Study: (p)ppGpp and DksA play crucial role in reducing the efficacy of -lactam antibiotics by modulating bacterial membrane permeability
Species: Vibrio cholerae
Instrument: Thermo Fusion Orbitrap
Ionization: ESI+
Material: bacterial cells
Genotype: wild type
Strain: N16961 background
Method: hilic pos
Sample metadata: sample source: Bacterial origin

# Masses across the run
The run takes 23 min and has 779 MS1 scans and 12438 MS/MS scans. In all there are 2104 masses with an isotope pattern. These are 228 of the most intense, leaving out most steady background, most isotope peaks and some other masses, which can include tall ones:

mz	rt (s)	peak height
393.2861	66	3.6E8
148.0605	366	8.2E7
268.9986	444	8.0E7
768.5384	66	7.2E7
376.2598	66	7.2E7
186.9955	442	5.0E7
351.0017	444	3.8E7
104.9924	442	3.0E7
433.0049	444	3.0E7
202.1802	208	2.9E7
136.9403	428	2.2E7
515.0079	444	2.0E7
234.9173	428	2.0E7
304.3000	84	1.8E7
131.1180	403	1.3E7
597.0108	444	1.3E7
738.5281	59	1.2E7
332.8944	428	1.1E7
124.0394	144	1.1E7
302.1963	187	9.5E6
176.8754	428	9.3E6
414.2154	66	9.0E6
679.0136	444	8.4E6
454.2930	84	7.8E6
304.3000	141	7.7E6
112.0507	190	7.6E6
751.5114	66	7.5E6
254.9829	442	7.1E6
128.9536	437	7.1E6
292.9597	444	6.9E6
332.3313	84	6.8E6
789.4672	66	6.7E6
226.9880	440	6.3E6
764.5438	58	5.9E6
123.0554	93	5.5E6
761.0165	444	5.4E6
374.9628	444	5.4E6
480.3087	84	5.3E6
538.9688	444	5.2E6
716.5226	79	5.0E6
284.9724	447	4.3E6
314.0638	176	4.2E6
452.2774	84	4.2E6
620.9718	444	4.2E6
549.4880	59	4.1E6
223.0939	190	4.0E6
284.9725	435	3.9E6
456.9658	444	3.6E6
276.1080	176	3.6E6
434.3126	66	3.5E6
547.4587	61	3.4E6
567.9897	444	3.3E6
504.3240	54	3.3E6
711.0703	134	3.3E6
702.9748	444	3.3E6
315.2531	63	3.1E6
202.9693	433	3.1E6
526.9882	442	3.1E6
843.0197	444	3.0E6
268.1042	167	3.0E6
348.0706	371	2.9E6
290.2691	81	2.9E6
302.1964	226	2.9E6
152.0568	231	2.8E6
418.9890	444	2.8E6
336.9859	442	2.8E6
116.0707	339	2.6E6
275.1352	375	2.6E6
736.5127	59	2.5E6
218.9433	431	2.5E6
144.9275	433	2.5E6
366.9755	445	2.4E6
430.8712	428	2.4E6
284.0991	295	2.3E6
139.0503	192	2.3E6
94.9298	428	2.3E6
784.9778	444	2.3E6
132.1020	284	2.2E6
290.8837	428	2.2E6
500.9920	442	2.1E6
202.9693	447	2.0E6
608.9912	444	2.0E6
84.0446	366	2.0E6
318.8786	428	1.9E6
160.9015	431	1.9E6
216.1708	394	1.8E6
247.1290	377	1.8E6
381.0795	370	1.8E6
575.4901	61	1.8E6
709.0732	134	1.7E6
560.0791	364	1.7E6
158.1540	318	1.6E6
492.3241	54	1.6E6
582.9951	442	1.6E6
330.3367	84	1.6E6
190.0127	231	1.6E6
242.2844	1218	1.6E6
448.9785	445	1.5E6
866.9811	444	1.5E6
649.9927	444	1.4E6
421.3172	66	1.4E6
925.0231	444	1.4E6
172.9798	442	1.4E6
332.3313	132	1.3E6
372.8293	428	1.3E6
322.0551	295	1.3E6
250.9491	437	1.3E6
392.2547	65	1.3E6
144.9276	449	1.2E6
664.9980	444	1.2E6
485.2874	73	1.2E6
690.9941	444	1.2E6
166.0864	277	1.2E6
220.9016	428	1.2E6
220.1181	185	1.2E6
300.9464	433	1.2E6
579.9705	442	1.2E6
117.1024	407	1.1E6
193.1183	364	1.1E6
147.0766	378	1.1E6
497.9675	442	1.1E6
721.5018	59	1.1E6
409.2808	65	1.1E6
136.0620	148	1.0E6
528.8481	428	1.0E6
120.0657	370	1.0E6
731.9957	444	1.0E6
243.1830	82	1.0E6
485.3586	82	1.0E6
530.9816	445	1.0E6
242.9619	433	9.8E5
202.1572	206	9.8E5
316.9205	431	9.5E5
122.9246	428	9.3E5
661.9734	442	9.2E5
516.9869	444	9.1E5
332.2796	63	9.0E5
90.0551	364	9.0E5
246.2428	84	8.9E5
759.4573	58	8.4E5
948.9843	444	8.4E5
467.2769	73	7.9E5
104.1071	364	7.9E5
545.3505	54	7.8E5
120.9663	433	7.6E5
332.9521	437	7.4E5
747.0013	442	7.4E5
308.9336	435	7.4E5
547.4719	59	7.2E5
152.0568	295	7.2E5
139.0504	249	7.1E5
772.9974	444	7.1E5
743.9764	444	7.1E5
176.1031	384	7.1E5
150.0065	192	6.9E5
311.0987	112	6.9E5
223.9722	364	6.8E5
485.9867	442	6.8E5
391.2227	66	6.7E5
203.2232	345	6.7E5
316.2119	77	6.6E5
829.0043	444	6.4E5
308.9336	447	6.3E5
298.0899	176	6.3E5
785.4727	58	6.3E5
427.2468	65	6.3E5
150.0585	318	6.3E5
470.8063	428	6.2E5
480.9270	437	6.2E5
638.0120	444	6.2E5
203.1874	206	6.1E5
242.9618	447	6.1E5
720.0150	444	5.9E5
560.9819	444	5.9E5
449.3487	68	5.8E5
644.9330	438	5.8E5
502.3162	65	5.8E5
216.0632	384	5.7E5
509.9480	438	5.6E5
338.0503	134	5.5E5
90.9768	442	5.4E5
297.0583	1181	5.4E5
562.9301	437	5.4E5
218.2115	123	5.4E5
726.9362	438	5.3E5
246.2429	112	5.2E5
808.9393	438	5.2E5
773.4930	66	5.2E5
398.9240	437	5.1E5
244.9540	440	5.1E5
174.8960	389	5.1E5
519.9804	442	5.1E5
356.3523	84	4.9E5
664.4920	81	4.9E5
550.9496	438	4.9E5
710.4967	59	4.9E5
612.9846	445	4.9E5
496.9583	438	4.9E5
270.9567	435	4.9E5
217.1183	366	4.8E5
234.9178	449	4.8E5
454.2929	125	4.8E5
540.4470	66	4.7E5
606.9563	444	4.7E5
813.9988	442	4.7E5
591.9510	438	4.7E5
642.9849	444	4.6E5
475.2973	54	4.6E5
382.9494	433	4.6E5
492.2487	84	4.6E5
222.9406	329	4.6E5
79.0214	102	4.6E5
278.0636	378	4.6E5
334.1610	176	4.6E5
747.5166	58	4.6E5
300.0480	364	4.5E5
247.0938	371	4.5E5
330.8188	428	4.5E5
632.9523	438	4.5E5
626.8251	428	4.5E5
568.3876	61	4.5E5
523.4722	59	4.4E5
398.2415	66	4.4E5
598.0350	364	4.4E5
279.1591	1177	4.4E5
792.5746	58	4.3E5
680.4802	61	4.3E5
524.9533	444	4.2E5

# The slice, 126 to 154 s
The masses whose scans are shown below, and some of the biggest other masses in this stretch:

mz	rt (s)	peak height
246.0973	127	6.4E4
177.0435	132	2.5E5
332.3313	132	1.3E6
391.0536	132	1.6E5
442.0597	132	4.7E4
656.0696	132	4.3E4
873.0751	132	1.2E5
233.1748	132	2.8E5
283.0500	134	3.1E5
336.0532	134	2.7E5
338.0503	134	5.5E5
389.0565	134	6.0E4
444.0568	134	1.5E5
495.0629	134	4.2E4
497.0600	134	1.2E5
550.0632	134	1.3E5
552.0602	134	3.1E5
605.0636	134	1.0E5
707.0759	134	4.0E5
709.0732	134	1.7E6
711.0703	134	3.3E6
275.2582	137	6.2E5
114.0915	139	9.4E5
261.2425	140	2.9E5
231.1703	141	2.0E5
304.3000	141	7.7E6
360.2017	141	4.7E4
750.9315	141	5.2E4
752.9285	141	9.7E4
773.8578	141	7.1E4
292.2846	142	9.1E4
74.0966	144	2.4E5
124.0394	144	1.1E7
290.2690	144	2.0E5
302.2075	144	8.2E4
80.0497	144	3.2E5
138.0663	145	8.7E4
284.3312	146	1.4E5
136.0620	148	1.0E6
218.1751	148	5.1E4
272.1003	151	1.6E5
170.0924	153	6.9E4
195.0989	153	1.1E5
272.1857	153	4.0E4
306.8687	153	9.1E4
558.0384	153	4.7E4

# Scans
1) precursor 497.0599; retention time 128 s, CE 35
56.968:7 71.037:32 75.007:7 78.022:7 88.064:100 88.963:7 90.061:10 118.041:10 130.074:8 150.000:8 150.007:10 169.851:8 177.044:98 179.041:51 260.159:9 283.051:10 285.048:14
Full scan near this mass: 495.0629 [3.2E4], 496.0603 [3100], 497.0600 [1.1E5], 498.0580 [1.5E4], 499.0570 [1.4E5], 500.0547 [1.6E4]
Low-mass fragments fit 118.041 C6H4N3+. Ranked ion formulas (unconfirmed): C19H10FN8O8+, score 0.90. The first would be C19H9FN8O8 as [M+H]+. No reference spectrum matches.

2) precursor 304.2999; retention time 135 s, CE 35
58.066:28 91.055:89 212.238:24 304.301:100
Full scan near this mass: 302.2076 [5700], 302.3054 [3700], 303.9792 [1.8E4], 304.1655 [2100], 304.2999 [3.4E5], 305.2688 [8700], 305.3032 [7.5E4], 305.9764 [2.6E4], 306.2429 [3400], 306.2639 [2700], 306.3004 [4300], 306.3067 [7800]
Benzododecinium, CCCCCCCCCCCC[N+](C)(C)Cc1ccccc1 or a close isomer (C21H38N, [M]+).
Peaks: 304.301 C21H38N+ precursor; 212.238 C14H30N+ (loss of C7H8); 91.055 C7H7+; 58.066 C3H8N+

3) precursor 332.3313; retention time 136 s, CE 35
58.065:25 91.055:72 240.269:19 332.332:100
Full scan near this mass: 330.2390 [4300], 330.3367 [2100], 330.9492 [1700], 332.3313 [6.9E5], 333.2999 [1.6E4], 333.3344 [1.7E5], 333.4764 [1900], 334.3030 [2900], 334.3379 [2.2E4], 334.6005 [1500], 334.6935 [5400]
Benzyl-dimethyl-tetradecylammonium, CCCCCCCCCCCCCC[N+](C)(C)Cc1ccccc1 or a close isomer (C23H42N, [M]+). Likely class: Benzene and substituted derivatives.
Peaks: 332.332 C23H42N+ precursor; 240.269 C16H34N+ (loss of C7H8); 91.055 C7H7+; 58.065 C3H8N+

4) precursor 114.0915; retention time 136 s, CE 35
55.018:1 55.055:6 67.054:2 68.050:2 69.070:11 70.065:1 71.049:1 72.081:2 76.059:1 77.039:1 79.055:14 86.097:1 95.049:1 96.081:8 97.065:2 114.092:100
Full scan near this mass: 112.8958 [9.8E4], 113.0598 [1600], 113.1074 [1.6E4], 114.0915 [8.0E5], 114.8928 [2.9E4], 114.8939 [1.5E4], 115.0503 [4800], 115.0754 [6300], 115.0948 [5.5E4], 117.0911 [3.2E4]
Composition C6H12NO+; not identified further.
Peaks: 114.092 C6H12NO+ precursor; 97.065 C6H9O+ (loss of NH3); 96.081 C6H10N+ (loss of H2O); 86.097 C5H12N+ (loss of CO); 79.055 C6H7+ (loss of H2O + NH3); 72.081 C4H10N+ (loss of C2H2O); 71.049 C4H7O+ (loss of C2H5N); 70.065 C4H8N+ (loss of C2H4O); 69.070 C5H9+ (loss of CH3NO); 68.050 C4H6N+ (loss of C2H6O); 67.054 C5H7+ (loss of CH5NO); 55.055 C4H7+ (loss of C2H5NO); 55.018 C3H3O+ (loss of C3H9N)

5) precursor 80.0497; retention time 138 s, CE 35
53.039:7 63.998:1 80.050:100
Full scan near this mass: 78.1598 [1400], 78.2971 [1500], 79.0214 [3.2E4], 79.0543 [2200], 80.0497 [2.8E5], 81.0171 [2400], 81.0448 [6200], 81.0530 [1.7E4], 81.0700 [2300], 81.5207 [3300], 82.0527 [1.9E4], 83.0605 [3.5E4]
Composition C5H6N+; not identified further. May be an in-source fragment.
Peaks: 80.050 C5H6N+ precursor; 53.039 C4H5+ (loss of HCN)

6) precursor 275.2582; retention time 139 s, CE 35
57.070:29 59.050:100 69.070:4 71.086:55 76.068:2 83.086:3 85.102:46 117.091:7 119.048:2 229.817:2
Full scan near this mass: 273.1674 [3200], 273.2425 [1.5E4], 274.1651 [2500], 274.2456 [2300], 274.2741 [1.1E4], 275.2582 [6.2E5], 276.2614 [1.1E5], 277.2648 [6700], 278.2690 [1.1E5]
C16H35O3+; most likely C16H34O3 as [M+H]+. No structure assigned.
Chance of each structure for C16H34O3 [M+H]+: 0.11 1-(1-decoxypropan-2-yloxy)propan-2-ol, CCCCCCCCCCOCC(C)OCC(C)O; 0.08 CC(C)CCCC(C)CCOCC(C)OCC(C)O (in silico); 0.81 none of these
Peaks: 117.091 C6H13O2+; 85.102 C6H13+; 71.086 C5H11+; 69.070 C5H9+; 59.050 C3H7O+; 57.070 C4H9+

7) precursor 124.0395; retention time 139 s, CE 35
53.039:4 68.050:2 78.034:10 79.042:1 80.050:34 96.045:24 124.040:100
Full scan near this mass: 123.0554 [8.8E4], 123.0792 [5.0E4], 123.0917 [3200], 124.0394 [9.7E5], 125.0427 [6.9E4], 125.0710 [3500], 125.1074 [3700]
[M+H]+ of nicotinic acid (C6H5NO2); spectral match. O=C(O)c1cccnc1 The spectrum does not separate it from Isonicotinic acid (O=C(O)c1ccncc1).
Peaks: 124.040 C6H6NO2+ precursor; 96.045 C5H6NO+ (loss of CO); 80.050 C5H6N+ (loss of CO2); 78.034 C5H4N+ (loss of CH2O2); 68.050 C4H6N+ (loss of C2O2); 53.039 C4H5+ (loss of C2HNO2)

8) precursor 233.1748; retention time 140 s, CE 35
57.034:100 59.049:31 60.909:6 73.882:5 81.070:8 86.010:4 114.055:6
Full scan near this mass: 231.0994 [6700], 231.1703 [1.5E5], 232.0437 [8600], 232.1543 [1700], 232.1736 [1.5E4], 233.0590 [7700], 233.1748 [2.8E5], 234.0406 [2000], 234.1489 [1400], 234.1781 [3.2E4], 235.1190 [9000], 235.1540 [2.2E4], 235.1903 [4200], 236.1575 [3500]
Composition C12H25O4+; not identified further.
Chance of each structure: 0.05 C=CCOCC(C)OCC(C)OCC(C)O as [M+H]+; 0.05 Tetrapropylene glycol, CC(O)COC(C)COC(C)COC(C)CO as [M+H-H2O]+; 0.90 none of these
Peaks: 81.070 C6H9+; 59.049 C3H7O+; 57.034 C3H5O+

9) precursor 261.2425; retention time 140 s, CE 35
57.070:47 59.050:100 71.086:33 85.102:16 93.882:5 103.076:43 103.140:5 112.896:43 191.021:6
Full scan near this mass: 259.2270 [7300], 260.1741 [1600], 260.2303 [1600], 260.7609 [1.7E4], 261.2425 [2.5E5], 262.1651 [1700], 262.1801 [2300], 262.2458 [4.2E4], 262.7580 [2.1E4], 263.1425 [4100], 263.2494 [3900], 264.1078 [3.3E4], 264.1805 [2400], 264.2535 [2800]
C15H33O3+; most likely C15H32O3 as [M+H]+. No structure assigned. Likely class: Organooxygen compounds.
Chance of each structure for C15H32O3 [M+H]+: 0.45 1-[2-(2-methoxyethoxy)ethoxy]decane, CCCCCCCCCCOCCOCCOC; 0.55 none of these
Peaks: 103.076 C5H11O2+; 85.102 C6H13+; 71.086 C5H11+; 59.050 C3H7O+; 57.070 C4H9+

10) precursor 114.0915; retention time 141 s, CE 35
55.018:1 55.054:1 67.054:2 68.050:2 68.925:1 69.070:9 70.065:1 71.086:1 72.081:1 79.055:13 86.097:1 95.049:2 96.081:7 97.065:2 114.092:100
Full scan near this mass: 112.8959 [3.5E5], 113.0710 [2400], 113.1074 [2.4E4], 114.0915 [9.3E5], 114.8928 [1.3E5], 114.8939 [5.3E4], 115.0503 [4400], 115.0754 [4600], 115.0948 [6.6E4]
Composition C6H12NO+; not identified further.
Peaks: 114.092 C6H12NO+ precursor; 97.065 C6H9O+ (loss of NH3); 96.081 C6H10N+ (loss of H2O); 86.097 C5H12N+ (loss of CO); 79.055 C6H7+ (loss of H2O + NH3); 72.081 C4H10N+ (loss of C2H2O); 71.086 C5H11+ (loss of HNCO); 70.065 C4H8N+ (loss of C2H4O); 69.070 C5H9+ (loss of CH3NO); 68.050 C4H6N+ (loss of C2H6O); 67.054 C5H7+ (loss of CH5NO); 55.054 C4H7+ (loss of C2H5NO); 55.018 C3H3O+ (loss of C3H9N)

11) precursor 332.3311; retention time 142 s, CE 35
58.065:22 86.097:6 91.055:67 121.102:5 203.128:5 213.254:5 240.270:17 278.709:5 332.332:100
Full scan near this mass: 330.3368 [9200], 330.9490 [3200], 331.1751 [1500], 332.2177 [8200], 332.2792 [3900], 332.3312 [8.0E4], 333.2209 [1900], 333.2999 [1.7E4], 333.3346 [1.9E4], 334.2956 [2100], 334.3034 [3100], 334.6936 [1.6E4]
Benzyl-dimethyl-tetradecylammonium, CCCCCCCCCCCCCC[N+](C)(C)Cc1ccccc1 or a close isomer (C23H42N, [M]+).
Peaks: 332.332 C23H42N+ precursor; 240.270 C16H34N+ (loss of C7H8); 121.102 C9H13+; 91.055 C7H7+; 86.097 C5H12N+; 58.065 C3H8N+

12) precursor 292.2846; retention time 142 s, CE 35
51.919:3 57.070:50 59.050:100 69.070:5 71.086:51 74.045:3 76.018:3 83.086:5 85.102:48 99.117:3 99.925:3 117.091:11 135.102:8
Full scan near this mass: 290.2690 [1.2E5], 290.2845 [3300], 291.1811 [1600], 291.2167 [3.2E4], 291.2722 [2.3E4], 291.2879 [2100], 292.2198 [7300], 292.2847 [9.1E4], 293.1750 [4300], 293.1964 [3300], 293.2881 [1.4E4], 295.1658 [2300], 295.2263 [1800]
C16H38NO3+; most likely C16H34O3 as [M+NH4]+. No structure assigned.
Peaks: 135.102 C6H15O3+; 117.091 C6H13O2+; 85.102 C6H13+; 83.086 C6H11+; 71.086 C5H11+; 69.070 C5H9+; 59.050 C3H7O+; 57.070 C4H9+

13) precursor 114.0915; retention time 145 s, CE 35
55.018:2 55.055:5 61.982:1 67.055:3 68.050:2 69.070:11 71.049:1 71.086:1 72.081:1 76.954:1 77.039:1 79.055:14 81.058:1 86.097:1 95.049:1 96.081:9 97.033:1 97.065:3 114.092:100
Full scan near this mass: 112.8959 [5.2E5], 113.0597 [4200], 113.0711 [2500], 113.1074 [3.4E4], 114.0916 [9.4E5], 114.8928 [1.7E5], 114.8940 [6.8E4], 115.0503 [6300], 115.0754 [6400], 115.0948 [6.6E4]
Composition C6H12NO+; not identified further.
Peaks: 114.092 C6H12NO+ precursor; 97.065 C6H9O+ (loss of NH3); 96.081 C6H10N+ (loss of H2O); 86.097 C5H12N+ (loss of CO); 79.055 C6H7+ (loss of H2O + NH3); 72.081 C4H10N+ (loss of C2H2O); 71.086 C5H11+ (loss of HNCO); 71.049 C4H7O+ (loss of C2H5N); 69.070 C5H9+ (loss of CH3NO); 68.050 C4H6N+ (loss of C2H6O); 67.055 C5H7+ (loss of CH5NO); 55.055 C4H7+ (loss of C2H5NO); 55.018 C3H3O+ (loss of C3H9N)

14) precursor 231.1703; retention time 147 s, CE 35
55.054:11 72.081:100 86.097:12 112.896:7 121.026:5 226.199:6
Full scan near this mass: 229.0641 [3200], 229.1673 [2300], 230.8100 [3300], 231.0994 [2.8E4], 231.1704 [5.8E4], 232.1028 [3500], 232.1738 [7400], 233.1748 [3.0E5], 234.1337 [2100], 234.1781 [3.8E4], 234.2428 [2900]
C11H23N2O3+; most likely C11H22N2O3 as [M+H]+. No structure assigned.
Chance of each structure for C11H22N2O3 [M+H]+: 0.08 Valylleucine, CC(C)CC(NC(=O)C(N)C(C)C)C(=O)O; 0.05 ValylIsoleucine, CCC(C)C(NC(=O)C(N)C(C)C)C(=O)O; 0.87 none of these
Peaks: 86.097 C5H12N+; 72.081 C4H10N+; 55.054 C4H7+

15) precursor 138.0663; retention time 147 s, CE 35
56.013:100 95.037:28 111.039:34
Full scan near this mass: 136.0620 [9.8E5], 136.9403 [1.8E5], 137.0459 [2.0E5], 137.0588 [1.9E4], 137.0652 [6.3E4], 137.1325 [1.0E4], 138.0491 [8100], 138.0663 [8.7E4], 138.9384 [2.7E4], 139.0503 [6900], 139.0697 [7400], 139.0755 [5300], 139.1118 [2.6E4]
Composition C6H8N3O+; not identified further.
Peaks: 95.037 C5H5NO+•; 56.013 C2H2NO+ (loss of C4H6N2)

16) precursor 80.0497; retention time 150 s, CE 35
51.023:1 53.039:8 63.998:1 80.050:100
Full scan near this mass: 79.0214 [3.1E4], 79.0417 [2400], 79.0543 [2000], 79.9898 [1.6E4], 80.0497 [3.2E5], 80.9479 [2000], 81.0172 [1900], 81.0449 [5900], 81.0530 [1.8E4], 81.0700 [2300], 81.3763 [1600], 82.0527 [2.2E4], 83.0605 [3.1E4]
Composition C5H6N+; not identified further. May be an in-source fragment.
Peaks: 80.050 C5H6N+ precursor; 53.039 C4H5+ (loss of HCN); 51.023 C4H3+ (loss of CH3N)

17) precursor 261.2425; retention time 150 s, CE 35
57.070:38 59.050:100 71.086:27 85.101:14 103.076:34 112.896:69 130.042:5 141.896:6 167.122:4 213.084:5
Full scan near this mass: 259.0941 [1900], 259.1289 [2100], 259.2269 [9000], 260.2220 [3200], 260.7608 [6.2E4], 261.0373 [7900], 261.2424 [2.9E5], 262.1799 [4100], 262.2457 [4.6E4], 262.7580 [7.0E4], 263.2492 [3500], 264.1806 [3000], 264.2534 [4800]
C15H33O3+; most likely C15H32O3 as [M+H]+. No structure assigned.
Chance of each structure for C15H32O3 [M+H]+: 0.45 1-[2-(2-methoxyethoxy)ethoxy]decane, CCCCCCCCCCOCCOCCOC; 0.55 none of these
Peaks: 103.076 C5H11O2+; 85.101 C6H13+; 71.086 C5H11+; 59.050 C3H7O+; 57.070 C4H9+

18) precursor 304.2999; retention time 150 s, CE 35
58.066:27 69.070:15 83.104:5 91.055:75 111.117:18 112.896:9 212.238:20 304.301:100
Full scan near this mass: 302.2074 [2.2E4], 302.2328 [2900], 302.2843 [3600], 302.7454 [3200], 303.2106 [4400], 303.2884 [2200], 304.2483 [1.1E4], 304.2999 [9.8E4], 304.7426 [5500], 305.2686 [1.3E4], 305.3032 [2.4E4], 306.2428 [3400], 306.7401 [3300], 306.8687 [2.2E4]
Composition C21H38N+; not identified further.
Peaks: 304.301 C21H38N+ precursor; 212.238 C14H30N+ (loss of C7H8); 111.117 C8H15+; 91.055 C7H7+; 69.070 C5H9+; 58.066 C3H8N+

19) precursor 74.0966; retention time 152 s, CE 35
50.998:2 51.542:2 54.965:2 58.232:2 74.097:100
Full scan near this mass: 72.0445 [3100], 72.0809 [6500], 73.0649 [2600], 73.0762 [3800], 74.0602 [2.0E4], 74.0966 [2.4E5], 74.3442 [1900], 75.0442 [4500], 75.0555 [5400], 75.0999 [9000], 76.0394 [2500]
Composition C4H12N+; not identified further. May be an in-source fragment.

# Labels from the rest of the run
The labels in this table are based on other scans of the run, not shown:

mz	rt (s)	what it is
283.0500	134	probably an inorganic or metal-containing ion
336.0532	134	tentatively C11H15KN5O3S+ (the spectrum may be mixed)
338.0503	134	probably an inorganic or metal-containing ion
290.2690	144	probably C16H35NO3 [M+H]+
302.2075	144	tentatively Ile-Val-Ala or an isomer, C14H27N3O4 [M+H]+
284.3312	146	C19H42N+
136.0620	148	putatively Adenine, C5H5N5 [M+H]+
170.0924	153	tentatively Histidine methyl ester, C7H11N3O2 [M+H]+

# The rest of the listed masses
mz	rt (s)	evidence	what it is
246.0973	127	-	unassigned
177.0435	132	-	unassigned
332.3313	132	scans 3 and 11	Benzyl-dimethyl-tetradecylammonium or an isomer, C23H42N [M]+, usually a lab contaminant
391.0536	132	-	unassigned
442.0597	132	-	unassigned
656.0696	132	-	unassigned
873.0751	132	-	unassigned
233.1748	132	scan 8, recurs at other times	C12H25O4+ (perhaps background, or a peak's tail)
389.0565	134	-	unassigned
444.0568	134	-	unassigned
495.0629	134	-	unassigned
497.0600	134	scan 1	unassigned
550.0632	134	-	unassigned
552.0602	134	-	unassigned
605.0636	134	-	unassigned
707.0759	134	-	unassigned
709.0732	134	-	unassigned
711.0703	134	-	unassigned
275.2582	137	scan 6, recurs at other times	probably C16H34O3 [M+H]+ (perhaps background, or a peak's tail)
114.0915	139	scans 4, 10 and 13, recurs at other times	C6H12NO+ (perhaps background, or a peak's tail)
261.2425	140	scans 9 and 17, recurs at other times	probably C15H32O3 [M+H]+ (perhaps background, or a peak's tail)
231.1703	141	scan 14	probably C11H22N2O3 [M+H]+
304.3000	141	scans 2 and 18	Benzododecinium or an isomer, C21H38N [M]+, usually a lab contaminant
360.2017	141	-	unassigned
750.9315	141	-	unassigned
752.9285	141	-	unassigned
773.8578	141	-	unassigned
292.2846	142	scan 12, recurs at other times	probably C16H34O3 [M+NH4]+ (perhaps background, or a peak's tail)
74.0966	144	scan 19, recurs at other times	probably C4H12N+ (perhaps background, or a peak's tail)
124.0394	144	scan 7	putatively nicotinic acid or an isomer, C6H5NO2 [M+H]+
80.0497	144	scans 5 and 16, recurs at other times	C5H6N+ (perhaps background, or a peak's tail)
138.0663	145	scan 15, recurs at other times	C6H8N3O+ (perhaps background, or a peak's tail)
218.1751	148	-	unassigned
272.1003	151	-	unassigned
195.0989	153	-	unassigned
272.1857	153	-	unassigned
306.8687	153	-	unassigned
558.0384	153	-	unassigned